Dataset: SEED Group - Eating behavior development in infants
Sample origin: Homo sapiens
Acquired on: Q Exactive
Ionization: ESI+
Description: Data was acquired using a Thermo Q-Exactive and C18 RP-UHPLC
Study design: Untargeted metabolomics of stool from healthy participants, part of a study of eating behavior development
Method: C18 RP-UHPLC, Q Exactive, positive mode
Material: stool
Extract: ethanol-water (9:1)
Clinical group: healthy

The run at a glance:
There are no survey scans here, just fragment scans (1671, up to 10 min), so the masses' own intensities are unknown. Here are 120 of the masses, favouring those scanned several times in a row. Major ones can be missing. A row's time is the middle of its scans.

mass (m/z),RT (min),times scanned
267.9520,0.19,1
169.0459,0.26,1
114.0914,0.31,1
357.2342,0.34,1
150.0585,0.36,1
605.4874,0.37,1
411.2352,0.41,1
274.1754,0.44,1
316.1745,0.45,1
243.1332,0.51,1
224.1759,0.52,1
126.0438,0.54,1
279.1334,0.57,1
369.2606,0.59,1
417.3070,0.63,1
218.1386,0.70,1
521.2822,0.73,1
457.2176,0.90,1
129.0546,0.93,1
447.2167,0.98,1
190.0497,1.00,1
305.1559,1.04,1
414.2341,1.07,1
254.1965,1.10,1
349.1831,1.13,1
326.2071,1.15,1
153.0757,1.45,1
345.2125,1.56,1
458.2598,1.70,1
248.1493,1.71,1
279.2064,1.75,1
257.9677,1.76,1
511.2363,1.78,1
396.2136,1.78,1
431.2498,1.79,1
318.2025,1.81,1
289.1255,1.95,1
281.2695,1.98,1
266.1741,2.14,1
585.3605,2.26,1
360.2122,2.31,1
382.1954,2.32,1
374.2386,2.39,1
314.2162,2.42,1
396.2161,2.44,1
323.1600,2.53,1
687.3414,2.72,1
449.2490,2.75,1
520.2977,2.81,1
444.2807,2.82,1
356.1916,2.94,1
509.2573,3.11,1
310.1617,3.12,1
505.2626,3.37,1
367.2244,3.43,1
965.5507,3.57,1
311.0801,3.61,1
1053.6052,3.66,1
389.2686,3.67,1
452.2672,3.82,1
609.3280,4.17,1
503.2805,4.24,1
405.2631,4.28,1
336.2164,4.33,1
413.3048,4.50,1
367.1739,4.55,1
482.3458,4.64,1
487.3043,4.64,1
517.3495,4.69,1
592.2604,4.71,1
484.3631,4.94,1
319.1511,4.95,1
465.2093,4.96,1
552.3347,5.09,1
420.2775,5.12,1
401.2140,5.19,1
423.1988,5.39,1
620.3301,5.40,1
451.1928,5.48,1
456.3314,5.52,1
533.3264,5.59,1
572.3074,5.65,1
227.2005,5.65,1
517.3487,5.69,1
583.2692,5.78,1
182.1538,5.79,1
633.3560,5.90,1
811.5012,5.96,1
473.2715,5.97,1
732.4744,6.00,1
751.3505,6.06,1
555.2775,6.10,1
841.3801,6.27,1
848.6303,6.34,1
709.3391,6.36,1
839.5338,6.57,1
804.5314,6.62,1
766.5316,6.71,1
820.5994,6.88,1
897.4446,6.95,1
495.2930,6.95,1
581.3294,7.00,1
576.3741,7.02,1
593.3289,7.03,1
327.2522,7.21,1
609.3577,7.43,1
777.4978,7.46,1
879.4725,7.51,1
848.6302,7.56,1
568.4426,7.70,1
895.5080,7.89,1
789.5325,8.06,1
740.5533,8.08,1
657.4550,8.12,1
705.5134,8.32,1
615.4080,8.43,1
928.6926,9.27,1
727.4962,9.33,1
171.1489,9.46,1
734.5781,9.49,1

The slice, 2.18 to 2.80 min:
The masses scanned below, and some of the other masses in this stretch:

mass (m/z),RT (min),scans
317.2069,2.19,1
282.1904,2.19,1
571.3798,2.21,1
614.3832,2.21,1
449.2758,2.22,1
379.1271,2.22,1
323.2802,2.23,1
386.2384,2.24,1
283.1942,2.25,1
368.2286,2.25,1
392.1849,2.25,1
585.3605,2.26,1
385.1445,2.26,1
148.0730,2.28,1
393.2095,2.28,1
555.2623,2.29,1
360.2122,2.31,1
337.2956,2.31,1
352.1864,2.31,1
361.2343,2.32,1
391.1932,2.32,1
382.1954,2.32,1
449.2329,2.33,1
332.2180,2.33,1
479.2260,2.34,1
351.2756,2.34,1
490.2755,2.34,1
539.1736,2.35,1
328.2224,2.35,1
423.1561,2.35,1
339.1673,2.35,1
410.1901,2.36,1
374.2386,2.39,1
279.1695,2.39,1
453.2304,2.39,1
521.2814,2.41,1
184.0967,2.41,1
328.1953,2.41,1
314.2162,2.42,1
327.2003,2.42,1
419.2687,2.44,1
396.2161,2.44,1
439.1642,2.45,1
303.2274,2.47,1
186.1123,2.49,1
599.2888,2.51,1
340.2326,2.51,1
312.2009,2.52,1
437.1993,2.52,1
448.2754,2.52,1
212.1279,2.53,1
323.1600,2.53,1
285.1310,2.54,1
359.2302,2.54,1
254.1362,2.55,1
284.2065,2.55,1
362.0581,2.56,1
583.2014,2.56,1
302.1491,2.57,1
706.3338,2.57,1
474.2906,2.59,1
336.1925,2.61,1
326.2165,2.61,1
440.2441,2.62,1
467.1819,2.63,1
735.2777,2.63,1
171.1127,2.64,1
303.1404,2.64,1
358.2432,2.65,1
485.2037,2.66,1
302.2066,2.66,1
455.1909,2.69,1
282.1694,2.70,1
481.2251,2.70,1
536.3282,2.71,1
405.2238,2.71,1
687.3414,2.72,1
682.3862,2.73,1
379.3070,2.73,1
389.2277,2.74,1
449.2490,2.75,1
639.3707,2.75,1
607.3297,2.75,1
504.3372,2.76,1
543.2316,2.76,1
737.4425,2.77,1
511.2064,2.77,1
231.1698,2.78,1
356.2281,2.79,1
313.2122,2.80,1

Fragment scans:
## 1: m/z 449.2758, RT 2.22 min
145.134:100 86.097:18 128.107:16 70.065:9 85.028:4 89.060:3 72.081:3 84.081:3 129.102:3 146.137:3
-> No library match. Candidate ion formulas, none certain: C23H37N4O5+ 0.18. Small ions: 86.097 C5H12N+, 70.065 C4H8N+. Often a marker: 86.097 (leucine or isoleucine immonium); isomers are possible.

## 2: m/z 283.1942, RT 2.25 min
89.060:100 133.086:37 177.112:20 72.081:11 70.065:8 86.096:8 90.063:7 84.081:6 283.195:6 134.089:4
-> Tentatively 18-Crown-6, C1COCCOCCOCCOCCOCCO1 (C12H24O6, [M+NH4]+). The selected precursor is its M+1 isotope peak.

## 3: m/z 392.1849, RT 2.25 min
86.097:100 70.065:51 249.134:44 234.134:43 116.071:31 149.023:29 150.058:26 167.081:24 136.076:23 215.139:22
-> Best ion formula, uncertain: C16H30N3O6S+.
Assigned peaks:
  249.134 C11H21O6+
  234.134 C10H20NO5+
  215.139 C10H19N2O3+
  167.081 C8H11N2O2+
  150.058 C5H12NO2S+
  149.023 C8H5O3+
  136.076 C8H10NO+
  116.071 C5H10NO2+
  86.097 C5H12N+
  70.065 C4H8N+

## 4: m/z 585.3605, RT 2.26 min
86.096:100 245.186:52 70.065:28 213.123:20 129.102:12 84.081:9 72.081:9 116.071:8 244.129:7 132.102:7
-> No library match. No formula scored well. Small ions: 116.071 C5H10NO2+, 86.096 C5H12N+, 84.081 C5H10N+, 72.081 C4H10N+, 70.065 C4H8N+. Often a marker: 86.096 (leucine or isoleucine immonium), 70.065 (proline immonium); isomers are possible.

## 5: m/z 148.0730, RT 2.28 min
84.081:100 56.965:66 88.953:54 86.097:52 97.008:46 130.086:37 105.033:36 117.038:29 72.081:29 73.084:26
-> Best ion formula, uncertain: C7H11NNaO+. Another ion of the same compound would help confirm this. Some main peaks are unassigned, so the spectrum may be mixed.

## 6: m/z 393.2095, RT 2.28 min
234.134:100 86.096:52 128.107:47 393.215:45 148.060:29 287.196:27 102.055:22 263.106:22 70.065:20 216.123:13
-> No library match. No formula scored well. Small ions: 102.055 C4H8NO2+, 86.096 C5H12N+, 70.065 C4H8N+. Often a marker: 86.096 (leucine or isoleucine immonium), 70.065 (proline immonium); isomers are possible.

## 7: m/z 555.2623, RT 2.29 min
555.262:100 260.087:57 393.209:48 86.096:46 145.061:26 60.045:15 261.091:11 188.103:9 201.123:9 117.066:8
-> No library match. No formula scored well. Precursor loses C6H10O5 to 393.209. Small ions: 145.061 C5H9N2O3+, 117.066 C4H9N2O2+, 86.096 C5H12N+, 60.045 C2H6NO+. Often a marker: 86.096 (leucine or isoleucine immonium); isomers are possible.

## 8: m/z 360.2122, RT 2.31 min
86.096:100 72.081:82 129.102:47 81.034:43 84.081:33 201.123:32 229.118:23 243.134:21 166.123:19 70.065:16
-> Tentatively Glu-Val-Ile, CCC(C)C(NC(=O)C(NC(=O)C(N)CCC(=O)O)C(C)C)C(=O)O or a related isomer (C16H29N3O6, [M+H]+).
Assigned peaks:
  243.134 C11H19N2O4+
  229.118 C10H17N2O4+
  201.123 C9H17N2O3+
  166.123 C10H16NO+
  129.102 C6H13N2O+
  86.096 C5H12N+
  84.081 C5H10N+
  81.034 C5H5O+
  72.081 C4H10N+
  70.065 C4H8N+

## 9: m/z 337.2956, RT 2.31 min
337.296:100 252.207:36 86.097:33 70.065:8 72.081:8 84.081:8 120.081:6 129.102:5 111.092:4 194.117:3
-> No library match. Candidate ion formulas, none certain: C19H37N4O+ 0.17. Small ions: 120.081 C8H10N+, 111.092 C6H11N2+, 86.097 C5H12N+, 84.081 C5H10N+, 72.081 C4H10N+, 70.065 C4H8N+. Often a marker: 120.081 (phenylalanine immonium), 86.097 (leucine or isoleucine immonium), 84.081 (lysine or pipecolate immonium); isomers are possible.

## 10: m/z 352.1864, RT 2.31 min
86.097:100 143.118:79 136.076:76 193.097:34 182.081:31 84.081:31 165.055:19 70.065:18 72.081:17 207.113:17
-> Tentatively Gly-Tyr-Ile, CCC(C)C(NC(=O)C(Cc1ccc(O)cc1)NC(=O)CN)C(=O)O or a related isomer (C17H25N3O5, [M+H]+).
Assigned peaks:
  207.113 C11H15N2O2+
  193.097 C10H13N2O2+
  182.081 C9H12NO3+
  165.055 C9H9O3+
  143.118 C7H15N2O+
  136.076 C8H10NO+
  86.097 C5H12N+
  84.081 C5H10N+
  72.081 C4H10N+
  70.065 C4H8N+
Candidates for C17H25N3O5 [M+H]+, with the chance of each:
  Gly-Tyr-Ile, CCC(C)C(NC(=O)C(Cc1ccc(O)cc1)NC(=O)CN)C(=O)O (8%)
  Gly-Tyr-Leu, CC(C)CC(NC(=O)C(Cc1ccc(O)cc1)NC(=O)CN)C(=O)O (5%)
  Gly-Leu-Tyr, CC(C)CC(NC(=O)CN)C(=O)NC(Cc1ccc(O)cc1)C(=O)O (4%)
  not listed (83%)

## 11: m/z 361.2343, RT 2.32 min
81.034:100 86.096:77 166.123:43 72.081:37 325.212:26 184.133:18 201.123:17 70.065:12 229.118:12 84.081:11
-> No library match. Candidate ion formulas, none certain: C17H33N2O6+ 0.69. The first would be C17H32N2O6 as [M+H]+. If C17H33N2O6+: assigned ions: 325.212 C17H29N2O4+, 229.118 C10H17N2O4+, 201.123 C9H17N2O3+, 184.133 C10H18NO2+, 166.123 C10H16NO+, 86.096 C5H12N+, 84.081 C5H10N+, 81.034 C5H5O+, 72.081 C4H10N+, 70.065 C4H8N+.

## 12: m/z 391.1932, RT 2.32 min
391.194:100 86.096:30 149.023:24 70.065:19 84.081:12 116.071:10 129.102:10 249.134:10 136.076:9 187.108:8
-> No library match. No formula scored well. Small ions: 116.071 C5H10NO2+, 86.096 C5H12N+, 84.081 C5H10N+, 70.065 C4H8N+. Often a marker: 86.096 (leucine or isoleucine immonium), 84.081 (lysine or pipecolate immonium), 70.065 (proline immonium); isomers are possible.

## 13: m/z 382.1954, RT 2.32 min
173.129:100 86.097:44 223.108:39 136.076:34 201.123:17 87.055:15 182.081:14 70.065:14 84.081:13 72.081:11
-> Appears at about the same time as scan 8, and together they fit one molecule, C16H29N3O6, as [M+H]+ there and [M+Na]+ here. Without that clue: Tentatively Ser-Tyr-Leu, CC(C)CC(NC(=O)C(Cc1ccc(O)cc1)NC(=O)C(N)CO)C(=O)O or a related isomer (C18H27N3O6, [M+H]+).
Assigned peaks:
  223.108 C11H15N2O3+
  201.123 C9H17N2O3+
  182.081 C9H12NO3+
  173.129 C8H17N2O2+
  136.076 C8H10NO+
  87.055 C3H7N2O+
  86.097 C5H12N+
  84.081 C5H10N+
  72.081 C4H10N+
  70.065 C4H8N+

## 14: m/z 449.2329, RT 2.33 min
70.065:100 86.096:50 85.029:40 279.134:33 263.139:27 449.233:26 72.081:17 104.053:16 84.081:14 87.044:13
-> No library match. No formula scored well. Small ions: 87.044 C4H7O2+, 86.096 C5H12N+, 85.029 C4H5O2+, 84.081 C5H10N+, 72.081 C4H10N+, 70.065 C4H8N+. Often a marker: 86.096 (leucine or isoleucine immonium), 70.065 (proline immonium); isomers are possible.

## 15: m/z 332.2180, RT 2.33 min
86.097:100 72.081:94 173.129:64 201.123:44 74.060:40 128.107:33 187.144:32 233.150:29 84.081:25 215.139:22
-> C15H30N3O5+; most likely C15H29N3O5 as [M+H]+. No structure assigned.
Assigned peaks:
  233.150 C10H21N2O4+ (loss of C5H9NO)
  215.139 C10H19N2O3+
  201.123 C9H17N2O3+
  187.144 C9H19N2O2+
  173.129 C8H17N2O2+
  128.107 C7H14NO+
  86.097 C5H12N+
  84.081 C5H10N+
  74.060 C3H8NO+
  72.081 C4H10N+
Candidates for C15H29N3O5 [M+H]+, with the chance of each:
  Leu-Thr-Val, CC(C)CC(N)C(=O)NC(C(=O)NC(C(=O)O)C(C)C)C(C)O (7%)
  Val-Thr-Leu, CC(C)CC(NC(=O)C(NC(=O)C(N)C(C)C)C(C)O)C(=O)O (7%)
  not listed (86%)

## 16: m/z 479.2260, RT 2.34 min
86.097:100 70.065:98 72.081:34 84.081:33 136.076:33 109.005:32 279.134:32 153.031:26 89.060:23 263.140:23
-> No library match. No formula scored well. Small ions: 89.060 C4H9O2+, 86.097 C5H12N+, 84.081 C5H10N+, 72.081 C4H10N+, 70.065 C4H8N+. Often a marker: 89.060 (polyethylene glycol unit), 86.097 (leucine or isoleucine immonium), 84.081 (lysine or pipecolate immonium); isomers are possible.

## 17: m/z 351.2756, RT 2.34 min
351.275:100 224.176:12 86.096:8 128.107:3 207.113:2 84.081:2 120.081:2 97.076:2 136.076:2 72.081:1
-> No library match. Candidate ion formulas, none certain: C19H35N4O2+ 0.27. Small ions: 120.081 C8H10N+, 97.076 C5H9N2+, 86.096 C5H12N+, 84.081 C5H10N+, 72.081 C4H10N+. Often a marker: 120.081 (phenylalanine immonium), 86.096 (leucine or isoleucine immonium), 84.081 (lysine or pipecolate immonium); isomers are possible.

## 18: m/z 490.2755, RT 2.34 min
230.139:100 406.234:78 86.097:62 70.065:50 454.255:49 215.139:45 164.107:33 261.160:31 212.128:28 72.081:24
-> C22H40N3O9+; most likely C22H39N3O9 as [M+H]+. No structure assigned. A better scan would help confirm this.
Assigned peaks:
  454.255 C22H36N3O7+ (loss of 2 H2O)
  406.234 C21H32N3O5+
  261.160 C15H21N2O2+
  230.139 C11H20NO4+
  215.139 C10H19N2O3+
  212.128 C11H18NO3+
  164.107 C10H14NO+
  86.097 C5H12N+
  72.081 C4H10N+
  70.065 C4H8N+

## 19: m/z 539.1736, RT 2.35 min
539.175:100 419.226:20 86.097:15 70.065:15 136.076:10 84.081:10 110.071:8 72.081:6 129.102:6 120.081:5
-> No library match. No formula scored well. Small ions: 120.081 C8H10N+, 86.097 C5H12N+, 84.081 C5H10N+, 72.081 C4H10N+, 70.065 C4H8N+. Often a marker: 120.081 (phenylalanine immonium), 86.097 (leucine or isoleucine immonium), 84.081 (lysine or pipecolate immonium); isomers are possible.

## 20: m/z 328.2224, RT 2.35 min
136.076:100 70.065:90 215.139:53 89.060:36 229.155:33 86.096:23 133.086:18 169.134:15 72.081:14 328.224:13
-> Tentatively Ile-Pro-Val, CCC(C)C(N)C(=O)N1CCCC1C(=O)NC(C(=O)O)C(C)C or a related isomer (C16H29N3O4, [M+H]+).
Assigned peaks:
  328.224 C16H30N3O4+ (precursor)
  229.155 C11H21N2O3+ (loss of C5H9NO)
  215.139 C10H19N2O3+
  169.134 C9H17N2O+
  136.076 C8H10NO+
  86.096 C5H12N+
  72.081 C4H10N+
  70.065 C4H8N+

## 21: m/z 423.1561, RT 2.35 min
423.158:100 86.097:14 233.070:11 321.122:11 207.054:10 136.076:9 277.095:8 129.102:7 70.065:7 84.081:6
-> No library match. No formula scored well. Small ions: 86.097 C5H12N+, 84.081 C5H10N+, 70.065 C4H8N+. Often a marker: 86.097 (leucine or isoleucine immonium), 84.081 (lysine or pipecolate immonium), 70.065 (proline immonium); isomers are possible.

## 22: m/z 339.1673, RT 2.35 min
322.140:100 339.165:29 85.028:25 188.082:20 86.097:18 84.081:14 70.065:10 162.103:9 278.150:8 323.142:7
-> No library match. Candidate ion formulas, none certain: C15H23N4O5+ 0.37; C18H24N2NaO3+ 0.20. Small ions: 86.097 C5H12N+, 85.028 C4H5O2+, 84.081 C5H10N+, 70.065 C4H8N+. Often a marker: 86.097 (leucine or isoleucine immonium); isomers are possible.

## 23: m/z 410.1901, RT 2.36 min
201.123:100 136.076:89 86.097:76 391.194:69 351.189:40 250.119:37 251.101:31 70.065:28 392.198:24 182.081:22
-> Tentatively Asp-Leu-Tyr, CC(C)CC(NC(=O)C(N)CC(=O)O)C(=O)NC(Cc1ccc(O)cc1)C(=O)O or a related isomer (C19H27N3O7, [M+H]+). Likely class: Polypeptides.
Assigned peaks:
  251.101 C12H15N2O4+
  250.119 C12H16N3O3+
  201.123 C9H17N2O3+
  182.081 C9H12NO3+
  136.076 C8H10NO+
  86.097 C5H12N+
  70.065 C4H8N+

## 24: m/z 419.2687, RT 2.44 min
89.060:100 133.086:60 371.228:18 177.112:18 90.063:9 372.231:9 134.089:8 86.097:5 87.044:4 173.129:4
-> Best ion formula, uncertain: C17H40NO10+. The selected precursor is its M+1 isotope peak.

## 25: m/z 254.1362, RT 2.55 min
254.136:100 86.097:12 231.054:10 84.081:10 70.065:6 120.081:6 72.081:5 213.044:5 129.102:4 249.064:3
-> C11H21NNaO4+; most likely C11H21NO4 as [M+Na]+. No structure assigned. Another ion of the same compound would help confirm this.
Assigned peaks:
  254.136 C11H21NNaO4+ (precursor)
  120.081 C8H10N+
  86.097 C5H12N+
  84.081 C5H10N+
  72.081 C4H10N+
  70.065 C4H8N+

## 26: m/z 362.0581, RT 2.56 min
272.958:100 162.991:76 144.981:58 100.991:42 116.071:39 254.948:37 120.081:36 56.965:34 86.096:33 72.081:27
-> Probably not a sample metabolite as such: calcium adduct ion, CaC12H20NO7S+.

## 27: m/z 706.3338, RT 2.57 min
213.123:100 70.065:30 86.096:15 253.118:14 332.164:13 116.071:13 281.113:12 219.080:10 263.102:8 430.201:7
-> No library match. No formula scored well. Small ions: 116.071 C5H10NO2+, 86.096 C5H12N+, 70.065 C4H8N+. Often a marker: 70.065 (proline immonium); isomers are possible.

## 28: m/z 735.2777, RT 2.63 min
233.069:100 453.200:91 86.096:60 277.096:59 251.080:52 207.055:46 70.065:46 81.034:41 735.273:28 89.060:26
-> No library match. No formula scored well. Small ions: 89.060 C4H9O2+, 86.096 C5H12N+, 70.065 C4H8N+. Often a marker: 89.060 (polyethylene glycol unit), 86.096 (leucine or isoleucine immonium), 70.065 (proline immonium); isomers are possible.

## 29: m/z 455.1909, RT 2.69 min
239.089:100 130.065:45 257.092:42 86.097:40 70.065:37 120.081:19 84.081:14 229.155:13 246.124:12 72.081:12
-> Best ion formula, uncertain: C23H27N4O6+.
Assigned peaks:
  257.092 C14H13N2O3+
  246.124 C13H16N3O2+
  239.089 C10H13N3O4+•
  229.155 C11H21N2O3+
  130.065 C9H8N+
  120.081 C8H10N+
  86.097 C5H12N+
  84.081 C5H10N+
  72.081 C4H10N+
  70.065 C4H8N+

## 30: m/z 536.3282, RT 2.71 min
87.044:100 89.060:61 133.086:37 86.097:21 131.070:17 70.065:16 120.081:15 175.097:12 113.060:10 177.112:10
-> Best ion formula, uncertain: C22H50NO13+.
Assigned peaks:
  177.112 C8H17O4+
  175.097 C8H15O4+
  131.070 C6H11O3+
  113.060 C6H9O2+
  89.060 C4H9O2+
  87.044 C4H7O2+

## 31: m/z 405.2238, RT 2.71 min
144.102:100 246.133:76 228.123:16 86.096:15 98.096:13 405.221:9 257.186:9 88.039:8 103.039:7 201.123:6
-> C18H33N2O8+; most likely C18H32N2O8 as [M+H]+. No structure assigned. Likely class: Carboxylic acids and derivatives.
Assigned peaks:
  405.221 C18H33N2O8+ (precursor)
  257.186 C13H25N2O3+
  246.133 C11H20NO5+
  228.123 C11H18NO4+
  201.123 C9H17N2O3+
  144.102 C7H14NO2+
  103.039 C4H7O3+
  98.096 C6H12N+
  88.039 C3H6NO2+
  86.096 C5H12N+

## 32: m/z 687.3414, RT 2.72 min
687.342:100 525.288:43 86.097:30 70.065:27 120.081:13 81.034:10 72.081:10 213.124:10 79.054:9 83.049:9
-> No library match. No formula scored well. Precursor loses C6H10O5 to 525.288. Small ions: 120.081 C8H10N+, 86.097 C5H12N+, 83.049 C5H7O+, 81.034 C5H5O+, 79.054 C6H7+, 72.081 C4H10N+, 70.065 C4H8N+. Often a marker: 120.081 (phenylalanine immonium), 86.097 (leucine or isoleucine immonium), 70.065 (proline immonium); isomers are possible.

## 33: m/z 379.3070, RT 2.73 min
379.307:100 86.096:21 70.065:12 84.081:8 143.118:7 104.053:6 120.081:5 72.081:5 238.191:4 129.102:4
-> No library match. Candidate ion formulas, none certain: C21H39N4O2+ 0.13. Small ions: 120.081 C8H10N+, 86.096 C5H12N+, 84.081 C5H10N+, 72.081 C4H10N+, 70.065 C4H8N+. Often a marker: 120.081 (phenylalanine immonium), 86.096 (leucine or isoleucine immonium), 84.081 (lysine or pipecolate immonium); isomers are possible.

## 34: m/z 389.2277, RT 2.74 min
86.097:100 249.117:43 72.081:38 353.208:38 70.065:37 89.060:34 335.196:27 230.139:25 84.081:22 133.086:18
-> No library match. No formula scored well. Precursor loses 2 H2O to 353.208, 3 H2O to 335.196. Small ions: 89.060 C4H9O2+, 86.097 C5H12N+, 84.081 C5H10N+, 72.081 C4H10N+, 70.065 C4H8N+. Often a marker: 89.060 (polyethylene glycol unit), 86.097 (leucine or isoleucine immonium), 84.081 (lysine or pipecolate immonium); isomers are possible.

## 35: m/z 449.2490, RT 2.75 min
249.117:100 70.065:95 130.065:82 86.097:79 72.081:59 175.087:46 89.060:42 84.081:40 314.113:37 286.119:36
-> C20H37N2O9+; most likely C20H36N2O9 as [M+H]+. No structure assigned. A better scan would help confirm this.
Assigned peaks:
  286.119 C17H18O4+•
  175.087 C10H11N2O+
  130.065 C9H8N+
  89.060 C4H9O2+
  86.097 C5H12N+
  84.081 C5H10N+
  72.081 C4H10N+
  70.065 C4H8N+

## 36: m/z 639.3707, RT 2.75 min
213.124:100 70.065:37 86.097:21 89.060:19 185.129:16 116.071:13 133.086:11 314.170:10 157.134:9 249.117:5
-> Best ion formula, uncertain: C30H51N6O9+.
Assigned peaks:
  314.170 C14H24N3O5+
  213.124 C10H17N2O3+
  185.129 C9H17N2O2+
  157.134 C8H17N2O+
  116.071 C5H10NO2+
  89.060 C4H9O2+
  86.097 C5H12N+
  70.065 C4H8N+

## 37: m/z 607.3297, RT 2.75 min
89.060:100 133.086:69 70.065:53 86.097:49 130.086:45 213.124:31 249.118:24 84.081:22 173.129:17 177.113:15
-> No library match. No formula scored well. Small ions: 89.060 C4H9O2+, 86.097 C5H12N+, 84.081 C5H10N+, 70.065 C4H8N+. Often a marker: 89.060 (polyethylene glycol unit), 86.097 (leucine or isoleucine immonium), 84.081 (lysine or pipecolate immonium); isomers are possible.

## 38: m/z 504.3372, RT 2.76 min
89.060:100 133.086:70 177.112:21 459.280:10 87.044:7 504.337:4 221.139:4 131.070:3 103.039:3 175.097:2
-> Tentatively CCOCCOCCOCCOCCOCCOCCOCCOCCOCCOCCO (C22H46O11, [M+NH4]+).
Assigned peaks:
  504.337 C22H50NO11+ (precursor)
  459.280 C20H43O11+ (loss of C2H7N)
  177.112 C8H17O4+
  89.060 C4H9O2+
  87.044 C4H7O2+
Candidates for C22H46O11 [M+NH4]+, with the chance of each:
  CCOCCOCCOCCOCCOCCOCCOCCOCCOCCOCCO (64%)
  OCCOCCOCCOCCOCCCCOCCOCCOCCOCCOCCO (3%)
  not listed (33%)

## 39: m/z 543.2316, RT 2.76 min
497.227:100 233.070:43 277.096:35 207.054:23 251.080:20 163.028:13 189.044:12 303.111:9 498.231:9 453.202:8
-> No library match. No formula scored well. Precursor loses CH2O2 to 497.227.

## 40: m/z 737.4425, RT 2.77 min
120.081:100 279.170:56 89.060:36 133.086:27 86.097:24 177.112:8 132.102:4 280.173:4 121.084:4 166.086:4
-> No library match. No formula scored well. Small ions: 120.081 C8H10N+, 89.060 C4H9O2+, 86.097 C5H12N+. Often a marker: 120.081 (phenylalanine immonium), 89.060 (polyethylene glycol unit), 86.097 (leucine or isoleucine immonium); isomers are possible.

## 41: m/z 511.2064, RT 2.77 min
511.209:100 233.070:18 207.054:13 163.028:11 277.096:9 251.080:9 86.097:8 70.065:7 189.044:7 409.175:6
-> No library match. No formula scored well. Small ions: 86.097 C5H12N+, 70.065 C4H8N+. Often a marker: 86.097 (leucine or isoleucine immonium), 70.065 (proline immonium); isomers are possible.

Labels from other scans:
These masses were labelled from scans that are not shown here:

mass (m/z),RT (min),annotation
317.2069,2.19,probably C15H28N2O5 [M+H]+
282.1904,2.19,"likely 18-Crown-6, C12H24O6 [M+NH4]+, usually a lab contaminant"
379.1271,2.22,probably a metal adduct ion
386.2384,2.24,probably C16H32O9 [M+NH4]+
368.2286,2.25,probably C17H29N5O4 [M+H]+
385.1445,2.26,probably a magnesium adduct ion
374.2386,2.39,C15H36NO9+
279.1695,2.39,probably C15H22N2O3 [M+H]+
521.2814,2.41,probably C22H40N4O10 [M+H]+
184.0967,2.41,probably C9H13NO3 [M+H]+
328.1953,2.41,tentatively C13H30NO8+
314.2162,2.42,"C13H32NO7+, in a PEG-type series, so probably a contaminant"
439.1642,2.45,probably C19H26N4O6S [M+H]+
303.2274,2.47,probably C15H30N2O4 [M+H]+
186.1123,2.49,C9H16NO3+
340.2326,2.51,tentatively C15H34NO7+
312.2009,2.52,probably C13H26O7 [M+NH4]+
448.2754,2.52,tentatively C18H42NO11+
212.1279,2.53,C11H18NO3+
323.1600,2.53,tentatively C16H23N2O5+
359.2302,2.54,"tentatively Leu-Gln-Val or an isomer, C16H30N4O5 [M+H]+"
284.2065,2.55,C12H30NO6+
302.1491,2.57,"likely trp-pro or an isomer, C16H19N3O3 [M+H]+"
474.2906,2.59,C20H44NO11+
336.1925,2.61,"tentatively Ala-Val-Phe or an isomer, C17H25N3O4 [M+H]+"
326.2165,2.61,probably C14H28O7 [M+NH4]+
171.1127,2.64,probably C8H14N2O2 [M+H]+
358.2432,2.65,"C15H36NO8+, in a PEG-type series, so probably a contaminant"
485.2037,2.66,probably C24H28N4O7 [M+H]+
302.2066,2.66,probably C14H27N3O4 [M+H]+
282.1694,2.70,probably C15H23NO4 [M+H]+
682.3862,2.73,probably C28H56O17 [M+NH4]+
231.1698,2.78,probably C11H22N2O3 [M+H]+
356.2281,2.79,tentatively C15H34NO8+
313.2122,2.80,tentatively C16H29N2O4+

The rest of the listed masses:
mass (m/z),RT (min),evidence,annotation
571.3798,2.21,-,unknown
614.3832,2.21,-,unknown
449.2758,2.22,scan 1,unknown
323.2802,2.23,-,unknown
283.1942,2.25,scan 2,perhaps an isotope peak of C12H28NO6+
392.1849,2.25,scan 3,tentatively C16H30N3O6S+
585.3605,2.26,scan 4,unknown
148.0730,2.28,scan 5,tentatively C7H11NNaO+ (the spectrum may be mixed)
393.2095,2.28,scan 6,unknown
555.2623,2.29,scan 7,unknown
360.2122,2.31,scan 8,"tentatively Glu-Val-Ile or an isomer, C16H29N3O6 [M+H]+"
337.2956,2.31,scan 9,unknown
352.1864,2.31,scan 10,"tentatively Gly-Tyr-Ile or an isomer, C17H25N3O5 [M+H]+"
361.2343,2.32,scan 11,unknown
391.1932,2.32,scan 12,unknown
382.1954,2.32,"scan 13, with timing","tentatively Ser-Tyr-Leu or an isomer, C18H27N3O6 [M+H]+, though it may just be [M+Na]+ of the molecule that gives 360.2122 (tentatively Glu-Val-Ile or an isomer)"
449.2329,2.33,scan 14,unknown
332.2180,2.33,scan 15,probably C15H29N3O5 [M+H]+
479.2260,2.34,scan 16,unknown
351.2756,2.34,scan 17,unknown
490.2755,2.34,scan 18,probably C22H39N3O9 [M+H]+
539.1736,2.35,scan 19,unknown
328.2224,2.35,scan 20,"tentatively Ile-Pro-Val or an isomer, C16H29N3O4 [M+H]+"
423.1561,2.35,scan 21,unknown
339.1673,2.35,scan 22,unknown
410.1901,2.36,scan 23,"tentatively Asp-Leu-Tyr or an isomer, C19H27N3O7 [M+H]+"
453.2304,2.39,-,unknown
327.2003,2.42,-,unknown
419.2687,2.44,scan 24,perhaps an isotope peak of C17H40NO10+
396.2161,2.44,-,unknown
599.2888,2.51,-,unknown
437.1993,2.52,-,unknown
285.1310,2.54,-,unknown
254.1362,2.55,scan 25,probably C11H21NO4 [M+Na]+
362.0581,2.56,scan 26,probably a calcium adduct ion
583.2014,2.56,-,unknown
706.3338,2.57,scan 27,unknown
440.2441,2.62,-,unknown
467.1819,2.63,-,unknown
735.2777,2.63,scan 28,unknown
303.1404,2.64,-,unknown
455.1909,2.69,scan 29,tentatively C23H27N4O6+
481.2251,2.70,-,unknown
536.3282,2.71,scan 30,tentatively C22H50NO13+
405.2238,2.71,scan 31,probably C18H32N2O8 [M+H]+
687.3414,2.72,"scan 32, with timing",probably [M+Na]+ of the molecule that gives 682.3862 (C28H56O17)
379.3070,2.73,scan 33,unknown
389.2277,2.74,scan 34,unknown
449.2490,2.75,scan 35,probably C20H36N2O9 [M+H]+
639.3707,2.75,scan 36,tentatively C30H51N6O9+
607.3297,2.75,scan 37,unknown
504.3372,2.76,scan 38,"tentatively CCOCCOCCOCCOCCOCCOCCOCCOCCOCCOCCO, C22H46O11 [M+NH4]+, usually a lab contaminant"
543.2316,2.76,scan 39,unknown
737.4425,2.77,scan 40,unknown
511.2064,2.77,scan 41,unknown

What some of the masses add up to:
- At 2.73 min, 2 masses probably come from one molecule, C28H56O17: 682.3862 [M+NH4]+ and 687.3414 [M+Na]+.